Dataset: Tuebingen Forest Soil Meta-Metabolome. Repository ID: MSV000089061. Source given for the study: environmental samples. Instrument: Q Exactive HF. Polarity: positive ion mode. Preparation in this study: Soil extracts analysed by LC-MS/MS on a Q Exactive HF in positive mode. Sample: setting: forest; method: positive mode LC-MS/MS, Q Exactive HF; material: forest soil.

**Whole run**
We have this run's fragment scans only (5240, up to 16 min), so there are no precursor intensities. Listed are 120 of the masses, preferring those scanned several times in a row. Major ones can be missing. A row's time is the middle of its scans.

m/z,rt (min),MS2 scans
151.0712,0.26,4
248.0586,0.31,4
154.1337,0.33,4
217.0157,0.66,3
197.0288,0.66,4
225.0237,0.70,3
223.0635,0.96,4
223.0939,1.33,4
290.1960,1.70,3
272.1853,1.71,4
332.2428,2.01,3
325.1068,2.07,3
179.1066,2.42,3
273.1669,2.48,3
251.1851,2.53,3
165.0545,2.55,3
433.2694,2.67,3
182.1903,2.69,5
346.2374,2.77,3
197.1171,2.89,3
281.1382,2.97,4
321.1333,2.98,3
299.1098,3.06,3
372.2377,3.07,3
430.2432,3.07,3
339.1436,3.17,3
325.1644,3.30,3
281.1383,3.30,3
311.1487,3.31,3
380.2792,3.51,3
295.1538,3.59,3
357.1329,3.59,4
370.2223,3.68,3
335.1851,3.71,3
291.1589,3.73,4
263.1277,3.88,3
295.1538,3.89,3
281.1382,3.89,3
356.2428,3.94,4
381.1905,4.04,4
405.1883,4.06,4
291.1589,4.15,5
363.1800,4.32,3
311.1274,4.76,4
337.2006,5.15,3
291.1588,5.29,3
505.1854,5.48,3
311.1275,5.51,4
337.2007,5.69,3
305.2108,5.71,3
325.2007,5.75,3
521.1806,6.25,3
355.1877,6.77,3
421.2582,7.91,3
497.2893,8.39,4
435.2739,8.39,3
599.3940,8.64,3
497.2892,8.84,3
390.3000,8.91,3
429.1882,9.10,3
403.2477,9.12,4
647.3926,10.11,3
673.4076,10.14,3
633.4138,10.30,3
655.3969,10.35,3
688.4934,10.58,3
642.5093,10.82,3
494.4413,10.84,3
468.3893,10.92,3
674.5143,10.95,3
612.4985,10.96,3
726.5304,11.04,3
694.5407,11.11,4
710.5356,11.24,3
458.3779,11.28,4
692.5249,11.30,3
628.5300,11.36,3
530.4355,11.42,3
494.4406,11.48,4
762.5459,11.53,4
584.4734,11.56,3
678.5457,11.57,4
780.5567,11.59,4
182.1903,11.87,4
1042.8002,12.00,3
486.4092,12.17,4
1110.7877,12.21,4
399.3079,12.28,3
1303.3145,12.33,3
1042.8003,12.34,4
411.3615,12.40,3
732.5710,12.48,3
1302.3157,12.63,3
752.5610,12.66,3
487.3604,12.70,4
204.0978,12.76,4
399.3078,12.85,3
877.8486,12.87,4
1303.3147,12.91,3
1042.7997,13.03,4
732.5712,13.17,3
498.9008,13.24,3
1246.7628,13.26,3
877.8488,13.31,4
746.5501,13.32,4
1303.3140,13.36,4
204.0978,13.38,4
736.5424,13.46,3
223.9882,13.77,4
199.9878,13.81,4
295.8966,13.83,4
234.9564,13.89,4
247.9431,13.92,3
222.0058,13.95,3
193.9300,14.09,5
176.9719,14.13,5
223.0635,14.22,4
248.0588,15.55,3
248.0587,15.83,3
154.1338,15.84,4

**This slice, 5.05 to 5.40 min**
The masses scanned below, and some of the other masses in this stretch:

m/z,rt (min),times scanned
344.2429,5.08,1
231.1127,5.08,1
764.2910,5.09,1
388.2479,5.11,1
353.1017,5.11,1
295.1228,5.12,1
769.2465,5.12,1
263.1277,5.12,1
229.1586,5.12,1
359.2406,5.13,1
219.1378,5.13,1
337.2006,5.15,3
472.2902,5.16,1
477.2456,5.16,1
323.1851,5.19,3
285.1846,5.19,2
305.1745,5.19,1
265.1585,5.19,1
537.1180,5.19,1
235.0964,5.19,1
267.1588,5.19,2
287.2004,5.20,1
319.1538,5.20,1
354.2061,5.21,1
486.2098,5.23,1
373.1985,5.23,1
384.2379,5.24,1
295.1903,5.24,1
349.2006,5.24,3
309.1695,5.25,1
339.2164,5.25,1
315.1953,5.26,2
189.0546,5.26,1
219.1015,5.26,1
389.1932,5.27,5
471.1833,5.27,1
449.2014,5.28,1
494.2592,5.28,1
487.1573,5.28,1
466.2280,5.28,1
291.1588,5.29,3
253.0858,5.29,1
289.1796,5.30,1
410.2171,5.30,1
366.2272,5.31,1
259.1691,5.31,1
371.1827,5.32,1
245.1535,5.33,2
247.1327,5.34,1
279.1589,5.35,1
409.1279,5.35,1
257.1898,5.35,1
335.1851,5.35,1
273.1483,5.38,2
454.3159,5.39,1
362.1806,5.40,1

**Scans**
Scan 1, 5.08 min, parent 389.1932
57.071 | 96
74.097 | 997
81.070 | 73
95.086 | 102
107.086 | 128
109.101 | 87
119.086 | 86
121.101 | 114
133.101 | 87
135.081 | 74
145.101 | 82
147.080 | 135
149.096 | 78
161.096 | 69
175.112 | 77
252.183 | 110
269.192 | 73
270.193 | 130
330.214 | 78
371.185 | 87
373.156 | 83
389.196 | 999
Likely formula C20H30O6 ([M+Na]+, ion C20H30NaO6+).

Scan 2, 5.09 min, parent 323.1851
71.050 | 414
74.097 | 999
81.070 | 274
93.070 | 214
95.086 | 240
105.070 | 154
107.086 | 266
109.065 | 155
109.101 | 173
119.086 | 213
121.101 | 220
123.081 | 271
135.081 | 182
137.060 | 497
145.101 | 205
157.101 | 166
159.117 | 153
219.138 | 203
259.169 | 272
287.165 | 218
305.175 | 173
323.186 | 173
Likely formula C18H26O5 ([M+H]+, ion C18H27O5+). Estimated probability 0.83.
Peak assignments: 71.050 C4H7O+; 81.070 C6H9+; 93.070 C7H9+; 95.086 C7H11+; 105.070 C8H9+; 107.086 C8H11+; 109.065 C7H9O+; 109.101 C8H13+; 119.086 C9H11+; 123.081 C8H11O+; 135.081 C9H11O+; 137.060 C8H9O2+; 219.138 C14H19O2+; 259.169 C17H23O2+; 287.165 C18H23O3+; 305.175 C18H25O4+; 323.186 C18H27O5+ (precursor)

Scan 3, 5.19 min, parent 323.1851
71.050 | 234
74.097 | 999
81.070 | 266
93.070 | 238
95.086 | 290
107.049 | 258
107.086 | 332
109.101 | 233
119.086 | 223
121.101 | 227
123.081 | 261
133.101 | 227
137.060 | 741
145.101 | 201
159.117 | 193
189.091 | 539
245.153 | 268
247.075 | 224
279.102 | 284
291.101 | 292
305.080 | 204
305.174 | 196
Likely formula C18H26O5 ([M+H]+, ion C18H27O5+). Estimated probability 0.83.
Peak assignments: 71.050 C4H7O+; 81.070 C6H9+; 93.070 C7H9+; 95.086 C7H11+; 107.049 C7H7O+; 107.086 C8H11+; 109.101 C8H13+; 119.086 C9H11+; 123.081 C8H11O+; 137.060 C8H9O2+; 189.091 C12H13O2+; 245.153 C16H21O2+

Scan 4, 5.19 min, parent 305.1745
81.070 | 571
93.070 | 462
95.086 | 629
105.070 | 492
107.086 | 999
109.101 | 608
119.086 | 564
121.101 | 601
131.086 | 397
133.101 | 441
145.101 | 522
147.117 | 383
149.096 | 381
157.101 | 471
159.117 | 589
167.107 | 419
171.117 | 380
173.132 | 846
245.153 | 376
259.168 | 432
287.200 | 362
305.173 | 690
Comes out with scan 2, and the two masses fit one molecule, C18H26O5, as [M+H]+ there and [M+H-H2O]+ here. That would make the ion C18H25O4+.
Peak assignments: 81.070 C6H9+; 93.070 C7H9+; 95.086 C7H11+; 105.070 C8H9+; 107.086 C8H11+; 109.101 C8H13+; 119.086 C9H11+; 167.107 C10H15O2+; 305.173 C18H25O4+ (precursor)

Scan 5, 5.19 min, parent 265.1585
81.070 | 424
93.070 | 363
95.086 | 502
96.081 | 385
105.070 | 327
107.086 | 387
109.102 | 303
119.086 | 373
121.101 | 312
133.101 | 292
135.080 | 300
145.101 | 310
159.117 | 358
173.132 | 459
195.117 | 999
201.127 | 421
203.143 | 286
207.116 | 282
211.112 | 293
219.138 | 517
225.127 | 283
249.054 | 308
Composition C19H21O+; not identified further. This ion alone may not settle the call. Estimated probability 0.97.
Peak assignments: 81.070 C6H9+; 93.070 C7H9+; 95.086 C7H11+; 105.070 C8H9+; 107.086 C8H11+; 109.102 C8H13+; 119.086 C9H11+; 135.080 C9H11O+; 195.117 C15H15+; 201.127 C14H17O+; 207.116 C16H15+; 211.112 C15H15O+; 225.127 C16H17O+

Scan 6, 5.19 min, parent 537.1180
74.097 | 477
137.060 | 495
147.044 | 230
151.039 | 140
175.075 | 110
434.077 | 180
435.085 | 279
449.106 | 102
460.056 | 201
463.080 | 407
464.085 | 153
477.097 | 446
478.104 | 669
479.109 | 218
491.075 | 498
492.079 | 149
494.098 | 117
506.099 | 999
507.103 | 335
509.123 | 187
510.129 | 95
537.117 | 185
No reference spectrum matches. No formula scored well. Precursor loses CO to 509.123, C2H4O2 to 477.097. Low-mass fragments fit 137.060 C8H9O2+.

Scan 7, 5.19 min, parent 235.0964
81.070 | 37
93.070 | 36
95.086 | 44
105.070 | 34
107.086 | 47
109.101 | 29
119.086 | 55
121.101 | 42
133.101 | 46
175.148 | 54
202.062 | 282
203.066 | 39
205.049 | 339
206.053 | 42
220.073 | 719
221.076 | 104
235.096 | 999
Likely formula C13H14O4 ([M+H]+, ion C13H15O4+). Estimated probability 0.99.
Peak assignments: 81.070 C6H9+; 93.070 C7H9+; 95.086 C7H11+; 105.070 C8H9+; 107.086 C8H11+; 119.086 C9H11+; 202.062 C12H10O3+•; 205.049 C11H9O4+; 220.073 C12H12O4+•; 235.096 C13H15O4+ (precursor)

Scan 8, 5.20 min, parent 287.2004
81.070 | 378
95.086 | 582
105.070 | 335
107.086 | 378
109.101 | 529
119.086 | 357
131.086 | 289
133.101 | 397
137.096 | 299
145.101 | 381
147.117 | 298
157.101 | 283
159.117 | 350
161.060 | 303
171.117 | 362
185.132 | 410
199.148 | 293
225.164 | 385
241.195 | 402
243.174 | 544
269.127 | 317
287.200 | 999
Composition C19H27O2+; not identified further. Estimated probability 1.00.
Peak assignments: 81.070 C6H9+; 95.086 C7H11+; 105.070 C8H9+; 107.086 C8H11+; 109.101 C8H13+; 119.086 C9H11+; 137.096 C9H13O+; 161.060 C10H9O2+; 185.132 C14H17+; 199.148 C15H19+; 225.164 C17H21+; 241.195 C18H25+; 243.174 C17H23O+; 287.200 C19H27O2+ (precursor)

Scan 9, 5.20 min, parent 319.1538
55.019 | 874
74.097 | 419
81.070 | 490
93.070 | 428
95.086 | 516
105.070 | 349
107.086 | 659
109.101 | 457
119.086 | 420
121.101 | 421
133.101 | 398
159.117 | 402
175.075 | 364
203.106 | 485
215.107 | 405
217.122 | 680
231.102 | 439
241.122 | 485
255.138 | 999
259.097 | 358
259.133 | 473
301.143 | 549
Likely formula C18H22O5 ([M+H]+, ion C18H23O5+). Estimated probability 0.90.
Peak assignments: 55.019 C3H3O+; 81.070 C6H9+; 93.070 C7H9+; 95.086 C7H11+; 105.070 C8H9+; 107.086 C8H11+; 109.101 C8H13+; 119.086 C9H11+; 175.075 C11H11O2+; 203.106 C13H15O2+; 215.107 C14H15O2+; 217.122 C14H17O2+; 231.102 C14H15O3+; 241.122 C16H17O2+; 255.138 C17H19O2+; 259.097 C15H15O4+; 259.133 C16H19O3+

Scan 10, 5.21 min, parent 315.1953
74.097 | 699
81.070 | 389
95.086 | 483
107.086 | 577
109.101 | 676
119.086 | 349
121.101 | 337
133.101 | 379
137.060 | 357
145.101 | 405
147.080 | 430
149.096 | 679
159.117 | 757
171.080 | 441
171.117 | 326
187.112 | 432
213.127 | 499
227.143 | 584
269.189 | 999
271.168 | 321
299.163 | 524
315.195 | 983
Composition C20H27O3+; not identified further. Estimated probability 1.00.
Chance of each structure: CC(C)c1ccc2c(c1)C(=O)CC1C(C)(C(=O)O)CCCC21C as [M+H]+ (0.14); CC(C)(O)c1ccc2c(c1)C(O)CC1C(C)(C(=O)O)CCCC21C as [M+H-H2O]+ (0.06); something else (0.80)
Peak assignments: 81.070 C6H9+; 95.086 C7H11+; 107.086 C8H11+; 109.101 C8H13+; 119.086 C9H11+; 137.060 C8H9O2+; 171.080 C12H11O+; 187.112 C13H15O+; 213.127 C15H17O+; 227.143 C16H19O+; 315.195 C20H27O3+ (precursor)

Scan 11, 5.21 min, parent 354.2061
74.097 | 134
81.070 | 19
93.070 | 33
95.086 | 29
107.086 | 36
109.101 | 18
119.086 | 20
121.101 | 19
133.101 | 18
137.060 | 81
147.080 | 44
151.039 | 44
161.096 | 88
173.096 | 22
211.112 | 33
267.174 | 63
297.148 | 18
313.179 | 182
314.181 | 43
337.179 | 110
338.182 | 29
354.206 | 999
Tentative composition C22H28NO3+. Estimated probability 0.61.
Peak assignments: 74.097 C4H12N+; 81.070 C6H9+; 93.070 C7H9+; 95.086 C7H11+; 107.086 C8H11+; 109.101 C8H13+; 119.086 C9H11+; 137.060 C8H9O2+; 151.039 C8H7O3+; 161.096 C11H13O+; 173.096 C12H13O+; 211.112 C15H15O+; 267.174 C19H23O+; 297.148 C19H21O3+; 313.179 C20H25O3+; 337.179 C22H25O3+; 354.206 C22H28NO3+ (precursor)

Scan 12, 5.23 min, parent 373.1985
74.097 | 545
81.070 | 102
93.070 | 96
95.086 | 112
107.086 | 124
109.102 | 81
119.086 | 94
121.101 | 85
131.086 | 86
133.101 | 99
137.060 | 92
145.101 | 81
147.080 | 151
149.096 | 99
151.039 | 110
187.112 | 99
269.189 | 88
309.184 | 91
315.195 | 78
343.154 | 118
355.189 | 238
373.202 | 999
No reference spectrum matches. No formula scored well. Precursor loses H2O to 355.189, CH2O2 + H2O to 309.184. Low-mass fragments fit 151.039 C8H7O3+, 137.060 C8H9O2+, 119.086 C9H11+, 109.102 C8H13+, 107.086 C8H11+, 95.086 C7H11+, 93.070 C7H9+.

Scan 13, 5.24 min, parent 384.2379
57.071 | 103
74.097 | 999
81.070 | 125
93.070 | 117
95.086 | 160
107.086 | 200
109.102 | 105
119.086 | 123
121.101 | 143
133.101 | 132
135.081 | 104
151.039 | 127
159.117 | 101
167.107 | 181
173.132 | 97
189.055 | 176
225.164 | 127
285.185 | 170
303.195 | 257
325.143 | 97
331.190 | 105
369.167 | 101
Composition C20H34NO6+; not identified further. Estimated probability 1.00.
Peak assignments: 57.071 C4H9+; 81.070 C6H9+; 93.070 C7H9+; 95.086 C7H11+; 107.086 C8H11+; 109.102 C8H13+; 119.086 C9H11+; 135.081 C9H11O+; 151.039 C8H7O3+; 167.107 C10H15O2+; 189.055 C11H9O3+; 225.164 C17H21+; 285.185 C19H25O2+; 303.195 C19H27O3+; 331.190 C20H27O4+

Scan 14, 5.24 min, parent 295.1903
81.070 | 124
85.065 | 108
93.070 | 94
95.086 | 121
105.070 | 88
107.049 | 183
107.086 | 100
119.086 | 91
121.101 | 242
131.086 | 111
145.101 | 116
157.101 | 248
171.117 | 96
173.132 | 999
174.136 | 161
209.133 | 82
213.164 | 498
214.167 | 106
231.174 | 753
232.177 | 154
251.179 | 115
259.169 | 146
Likely formula C17H26O4 ([M+H]+, ion C17H27O4+). Estimated probability 0.94.
Peak assignments: 81.070 C6H9+; 85.065 C5H9O+; 93.070 C7H9+; 95.086 C7H11+; 105.070 C8H9+; 107.049 C7H7O+; 107.086 C8H11+; 119.086 C9H11+; 209.133 C16H17+; 213.164 C16H21+; 231.174 C16H23O+; 259.169 C17H23O2+

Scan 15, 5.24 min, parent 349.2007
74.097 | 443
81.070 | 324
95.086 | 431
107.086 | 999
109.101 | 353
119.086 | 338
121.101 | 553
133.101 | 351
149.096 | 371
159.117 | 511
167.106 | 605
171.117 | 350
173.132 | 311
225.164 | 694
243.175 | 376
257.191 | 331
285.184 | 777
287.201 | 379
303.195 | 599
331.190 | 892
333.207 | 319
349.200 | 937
Likely formula C20H28O5 ([M+H]+, ion C20H29O5+). Estimated probability 0.88.
Peak assignments: 81.070 C6H9+; 95.086 C7H11+; 107.086 C8H11+; 109.101 C8H13+; 119.086 C9H11+; 167.106 C10H15O2+; 225.164 C17H21+; 243.175 C17H23O+; 257.191 C18H25O+; 285.184 C19H25O2+; 287.201 C19H27O2+; 331.190 C20H27O4+; 349.200 C20H29O5+ (precursor)

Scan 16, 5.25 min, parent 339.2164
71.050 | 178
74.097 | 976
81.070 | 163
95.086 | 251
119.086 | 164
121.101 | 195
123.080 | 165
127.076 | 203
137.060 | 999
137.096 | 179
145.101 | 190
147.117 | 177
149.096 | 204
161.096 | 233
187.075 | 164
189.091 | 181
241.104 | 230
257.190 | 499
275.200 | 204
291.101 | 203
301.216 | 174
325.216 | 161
Likely formula C19H30O5 ([M+H]+, ion C19H31O5+). Estimated probability 0.88.
Peak assignments: 71.050 C4H7O+; 81.070 C6H9+; 95.086 C7H11+; 119.086 C9H11+; 123.080 C8H11O+; 127.076 C7H11O2+; 137.060 C8H9O2+; 137.096 C9H13O+; 161.096 C11H13O+; 257.190 C18H25O+; 275.200 C18H27O2+

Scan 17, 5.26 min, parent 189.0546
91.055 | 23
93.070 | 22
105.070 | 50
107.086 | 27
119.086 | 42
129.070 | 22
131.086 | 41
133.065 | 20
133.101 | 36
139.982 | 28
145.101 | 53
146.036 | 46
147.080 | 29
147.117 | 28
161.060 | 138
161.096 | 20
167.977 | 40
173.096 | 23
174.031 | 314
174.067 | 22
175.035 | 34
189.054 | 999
Composition C11H9O3+; not identified further. Estimated probability 0.98.
Peak assignments: 91.055 C7H7+; 105.070 C8H9+; 133.065 C9H9O+; 146.036 C9H6O2+•; 161.060 C10H9O2+; 174.031 C10H6O3+•; 189.054 C11H9O3+ (precursor)

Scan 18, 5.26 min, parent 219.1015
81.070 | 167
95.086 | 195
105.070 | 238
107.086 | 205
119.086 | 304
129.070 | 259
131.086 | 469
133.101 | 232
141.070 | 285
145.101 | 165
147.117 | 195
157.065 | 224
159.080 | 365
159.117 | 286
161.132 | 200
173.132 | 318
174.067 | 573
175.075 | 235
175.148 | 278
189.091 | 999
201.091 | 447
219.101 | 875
Composition C13H15O3+; not identified further. Estimated probability 1.00.
Peak assignments: 81.070 C6H9+; 95.086 C7H11+; 105.070 C8H9+; 107.086 C8H11+; 119.086 C9H11+; 129.070 C10H9+; 141.070 C11H9+; 157.065 C11H9O+; 159.080 C11H11O+; 174.067 C11H10O2+•; 175.075 C11H11O2+; 189.091 C12H13O2+; 201.091 C13H13O2+; 219.101 C13H15O3+ (precursor)

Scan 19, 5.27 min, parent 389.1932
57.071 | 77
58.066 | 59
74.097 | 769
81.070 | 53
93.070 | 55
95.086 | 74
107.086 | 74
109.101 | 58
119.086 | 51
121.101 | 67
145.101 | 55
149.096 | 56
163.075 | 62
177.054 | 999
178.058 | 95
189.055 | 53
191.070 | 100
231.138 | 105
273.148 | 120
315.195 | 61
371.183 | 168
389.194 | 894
Likely formula C20H30O6 ([M+Na]+, ion C20H30NaO6+). Estimated probability 0.95.
Peak assignments: 57.071 C4H9+; 81.070 C6H9+; 93.070 C7H9+; 95.086 C7H11+; 107.086 C8H11+; 109.101 C8H13+; 119.086 C9H11+; 163.075 C10H11O2+; 177.054 C10H9O3+; 189.055 C11H9O3+; 191.070 C11H11O3+; 231.138 C15H19O2+; 273.148 C17H21O3+; 315.195 C20H27O3+; 371.183 C20H28NaO5+; 389.194 C20H30NaO6+ (precursor)

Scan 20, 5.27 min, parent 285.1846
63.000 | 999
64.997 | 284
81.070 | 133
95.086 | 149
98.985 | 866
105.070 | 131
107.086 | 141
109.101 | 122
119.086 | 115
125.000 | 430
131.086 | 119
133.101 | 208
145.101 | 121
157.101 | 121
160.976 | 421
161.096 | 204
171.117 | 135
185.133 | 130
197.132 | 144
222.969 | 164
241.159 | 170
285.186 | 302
Tentative composition C19H25O2+. Much of the strong signal is not assigned to this ion.

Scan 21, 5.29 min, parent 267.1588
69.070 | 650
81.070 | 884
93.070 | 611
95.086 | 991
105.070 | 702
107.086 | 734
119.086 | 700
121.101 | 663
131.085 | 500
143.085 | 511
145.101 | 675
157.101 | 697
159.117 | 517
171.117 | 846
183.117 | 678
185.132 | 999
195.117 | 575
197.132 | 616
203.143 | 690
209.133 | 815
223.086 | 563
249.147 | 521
Likely formula C15H22O4 ([M+H]+, ion C15H23O4+). Estimated probability 0.90.
Peak assignments: 69.070 C5H9+; 81.070 C6H9+; 93.070 C7H9+; 95.086 C7H11+; 105.070 C8H9+; 107.086 C8H11+; 119.086 C9H11+; 143.085 C11H11+; 183.117 C14H15+; 185.132 C14H17+; 195.117 C15H15+; 203.143 C14H19O+

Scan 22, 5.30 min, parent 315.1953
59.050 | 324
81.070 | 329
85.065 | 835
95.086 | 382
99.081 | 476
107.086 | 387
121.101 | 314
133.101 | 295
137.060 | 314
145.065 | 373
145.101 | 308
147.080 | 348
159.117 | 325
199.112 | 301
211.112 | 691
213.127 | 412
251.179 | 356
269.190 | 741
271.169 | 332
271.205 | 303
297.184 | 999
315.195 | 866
Composition C20H27O3+; not identified further. Estimated probability 1.00.
Peak assignments: 59.050 C3H7O+; 81.070 C6H9+; 85.065 C5H9O+; 95.086 C7H11+; 99.081 C6H11O+; 107.086 C8H11+; 137.060 C8H9O2+; 145.065 C10H9O+; 199.112 C14H15O+; 211.112 C15H15O+; 213.127 C15H17O+; 251.179 C19H23+; 269.190 C19H25O+; 271.169 C18H23O2+; 271.205 C19H27O+; 315.195 C20H27O3+ (precursor)

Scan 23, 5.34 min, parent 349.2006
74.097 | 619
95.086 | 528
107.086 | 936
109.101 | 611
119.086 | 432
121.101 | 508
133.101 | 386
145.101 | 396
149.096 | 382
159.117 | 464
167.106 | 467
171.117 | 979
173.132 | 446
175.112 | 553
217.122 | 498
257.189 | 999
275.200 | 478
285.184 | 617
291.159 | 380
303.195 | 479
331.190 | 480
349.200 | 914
Likely formula C20H28O5 ([M+H]+, ion C20H29O5+). Estimated probability 0.79.
Peak assignments: 95.086 C7H11+; 107.086 C8H11+; 109.101 C8H13+; 119.086 C9H11+; 167.106 C10H15O2+; 175.112 C12H15O+; 217.122 C14H17O2+; 257.189 C18H25O+; 291.159 C17H23O4+; 331.190 C20H27O4+; 349.200 C20H29O5+ (precursor)

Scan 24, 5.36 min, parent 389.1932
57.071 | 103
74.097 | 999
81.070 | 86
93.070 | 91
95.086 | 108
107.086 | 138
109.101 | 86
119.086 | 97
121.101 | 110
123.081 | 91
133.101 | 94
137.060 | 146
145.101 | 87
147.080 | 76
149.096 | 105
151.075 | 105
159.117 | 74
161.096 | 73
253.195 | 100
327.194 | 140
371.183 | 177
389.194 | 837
Likely formula C20H30O6 ([M+Na]+, ion C20H30NaO6+). Estimated probability 0.90.
Peak assignments: 57.071 C4H9+; 81.070 C6H9+; 93.070 C7H9+; 95.086 C7H11+; 107.086 C8H11+; 109.101 C8H13+; 119.086 C9H11+; 123.081 C8H11O+; 137.060 C8H9O2+; 151.075 C9H11O2+; 161.096 C11H13O+; 253.195 C19H25+; 327.194 C19H28NaO3+; 371.183 C20H28NaO5+; 389.194 C20H30NaO6+ (precursor)

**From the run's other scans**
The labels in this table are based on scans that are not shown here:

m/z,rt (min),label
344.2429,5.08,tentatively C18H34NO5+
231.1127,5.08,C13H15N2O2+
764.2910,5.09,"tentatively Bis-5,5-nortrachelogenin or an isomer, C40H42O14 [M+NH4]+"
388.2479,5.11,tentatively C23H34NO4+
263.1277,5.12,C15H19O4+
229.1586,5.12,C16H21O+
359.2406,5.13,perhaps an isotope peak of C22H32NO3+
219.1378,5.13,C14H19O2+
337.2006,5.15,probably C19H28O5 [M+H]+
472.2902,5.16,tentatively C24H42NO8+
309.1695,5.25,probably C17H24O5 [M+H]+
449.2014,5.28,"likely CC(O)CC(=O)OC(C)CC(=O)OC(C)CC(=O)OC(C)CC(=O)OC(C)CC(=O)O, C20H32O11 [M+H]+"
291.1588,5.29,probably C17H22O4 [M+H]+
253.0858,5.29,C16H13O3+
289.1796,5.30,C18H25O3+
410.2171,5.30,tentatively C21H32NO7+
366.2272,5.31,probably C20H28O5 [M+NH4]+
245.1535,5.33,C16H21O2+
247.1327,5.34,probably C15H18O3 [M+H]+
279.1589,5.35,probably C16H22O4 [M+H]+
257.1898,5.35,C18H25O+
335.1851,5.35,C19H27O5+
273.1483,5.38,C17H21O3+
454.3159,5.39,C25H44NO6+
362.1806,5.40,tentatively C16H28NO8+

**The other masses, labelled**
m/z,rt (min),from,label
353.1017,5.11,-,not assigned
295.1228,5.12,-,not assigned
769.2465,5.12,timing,"probably [M+Na]+ of the molecule that gives 764.2910 (tentatively Bis-5,5-nortrachelogenin or an isomer)"
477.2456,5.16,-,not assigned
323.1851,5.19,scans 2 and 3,probably C18H26O5 [M+H]+
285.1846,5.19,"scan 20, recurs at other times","tentatively C19H25O2+ (the spectrum may be mixed) (perhaps background, or a peak's tail)"
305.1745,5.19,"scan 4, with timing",probably [M+H-H2O]+ of the molecule that gives 323.1851 (C18H26O5)
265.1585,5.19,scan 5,probably C19H21O+
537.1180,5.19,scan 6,not assigned
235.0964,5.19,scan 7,probably C13H14O4 [M+H]+
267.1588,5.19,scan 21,probably C15H22O4 [M+H]+
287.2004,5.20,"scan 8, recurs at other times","C19H27O2+ (perhaps background, or a peak's tail)"
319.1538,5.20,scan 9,probably C18H22O5 [M+H]+
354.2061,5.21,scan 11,tentatively C22H28NO3+
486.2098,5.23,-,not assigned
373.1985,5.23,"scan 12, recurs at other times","not assigned (perhaps background, or a peak's tail)"
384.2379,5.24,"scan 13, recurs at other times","C20H34NO6+ (perhaps background, or a peak's tail)"
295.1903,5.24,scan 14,probably C17H26O4 [M+H]+
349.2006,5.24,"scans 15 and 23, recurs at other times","probably C20H28O5 [M+H]+ (perhaps background, or a peak's tail)"
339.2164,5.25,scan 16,probably C19H30O5 [M+H]+
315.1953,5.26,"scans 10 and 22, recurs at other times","C20H27O3+ (perhaps background, or a peak's tail)"
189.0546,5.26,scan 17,C11H9O3+
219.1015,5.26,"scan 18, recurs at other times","C13H15O3+ (perhaps background, or a peak's tail)"
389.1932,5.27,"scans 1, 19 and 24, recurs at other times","probably C20H30O6 [M+Na]+ (perhaps background, or a peak's tail)"
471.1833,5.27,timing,probably [M+Na]+ of the molecule that gives 449.2014 (C20H32O11)
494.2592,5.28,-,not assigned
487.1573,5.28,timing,probably [M+K]+ of the molecule that gives 449.2014 (C20H32O11)
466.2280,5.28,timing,probably [M+NH4]+ of the molecule that gives 449.2014 (C20H32O11)
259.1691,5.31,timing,probably [M+H-2H2O]+ of the molecule that gives 295.1903 (C17H26O4)
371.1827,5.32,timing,probably [M+Na]+ of the molecule that gives 366.2272 (C20H28O5)
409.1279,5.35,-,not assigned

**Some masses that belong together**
- At 5.09 min, 2 masses probably come from one molecule, tentatively Bis-5,5-nortrachelogenin or an isomer (C40H42O14): 764.2910 [M+NH4]+ and 769.2465 [M+Na]+.
- At 5.19 min, 2 masses probably come from one molecule, C18H26O5: 323.1851 [M+H]+ and 305.1745 [M+H-H2O]+.
- At 5.24 min, 2 masses probably come from one molecule, C17H26O4: 295.1903 [M+H]+ and 259.1691 [M+H-2H2O]+.
- At 5.28 min, 4 masses probably come from one molecule, likely CC(O)CC(=O)OC(C)CC(=O)OC(C)CC(=O)OC(C)CC(=O)OC(C)CC(=O)O (C20H32O11): 449.2014 [M+H]+, 471.1833 [M+Na]+, 466.2280 [M+NH4]+ and 487.1573 [M+K]+.
- At 5.31 min, 2 masses probably come from one molecule, C20H28O5: 366.2272 [M+NH4]+ and 371.1827 [M+Na]+.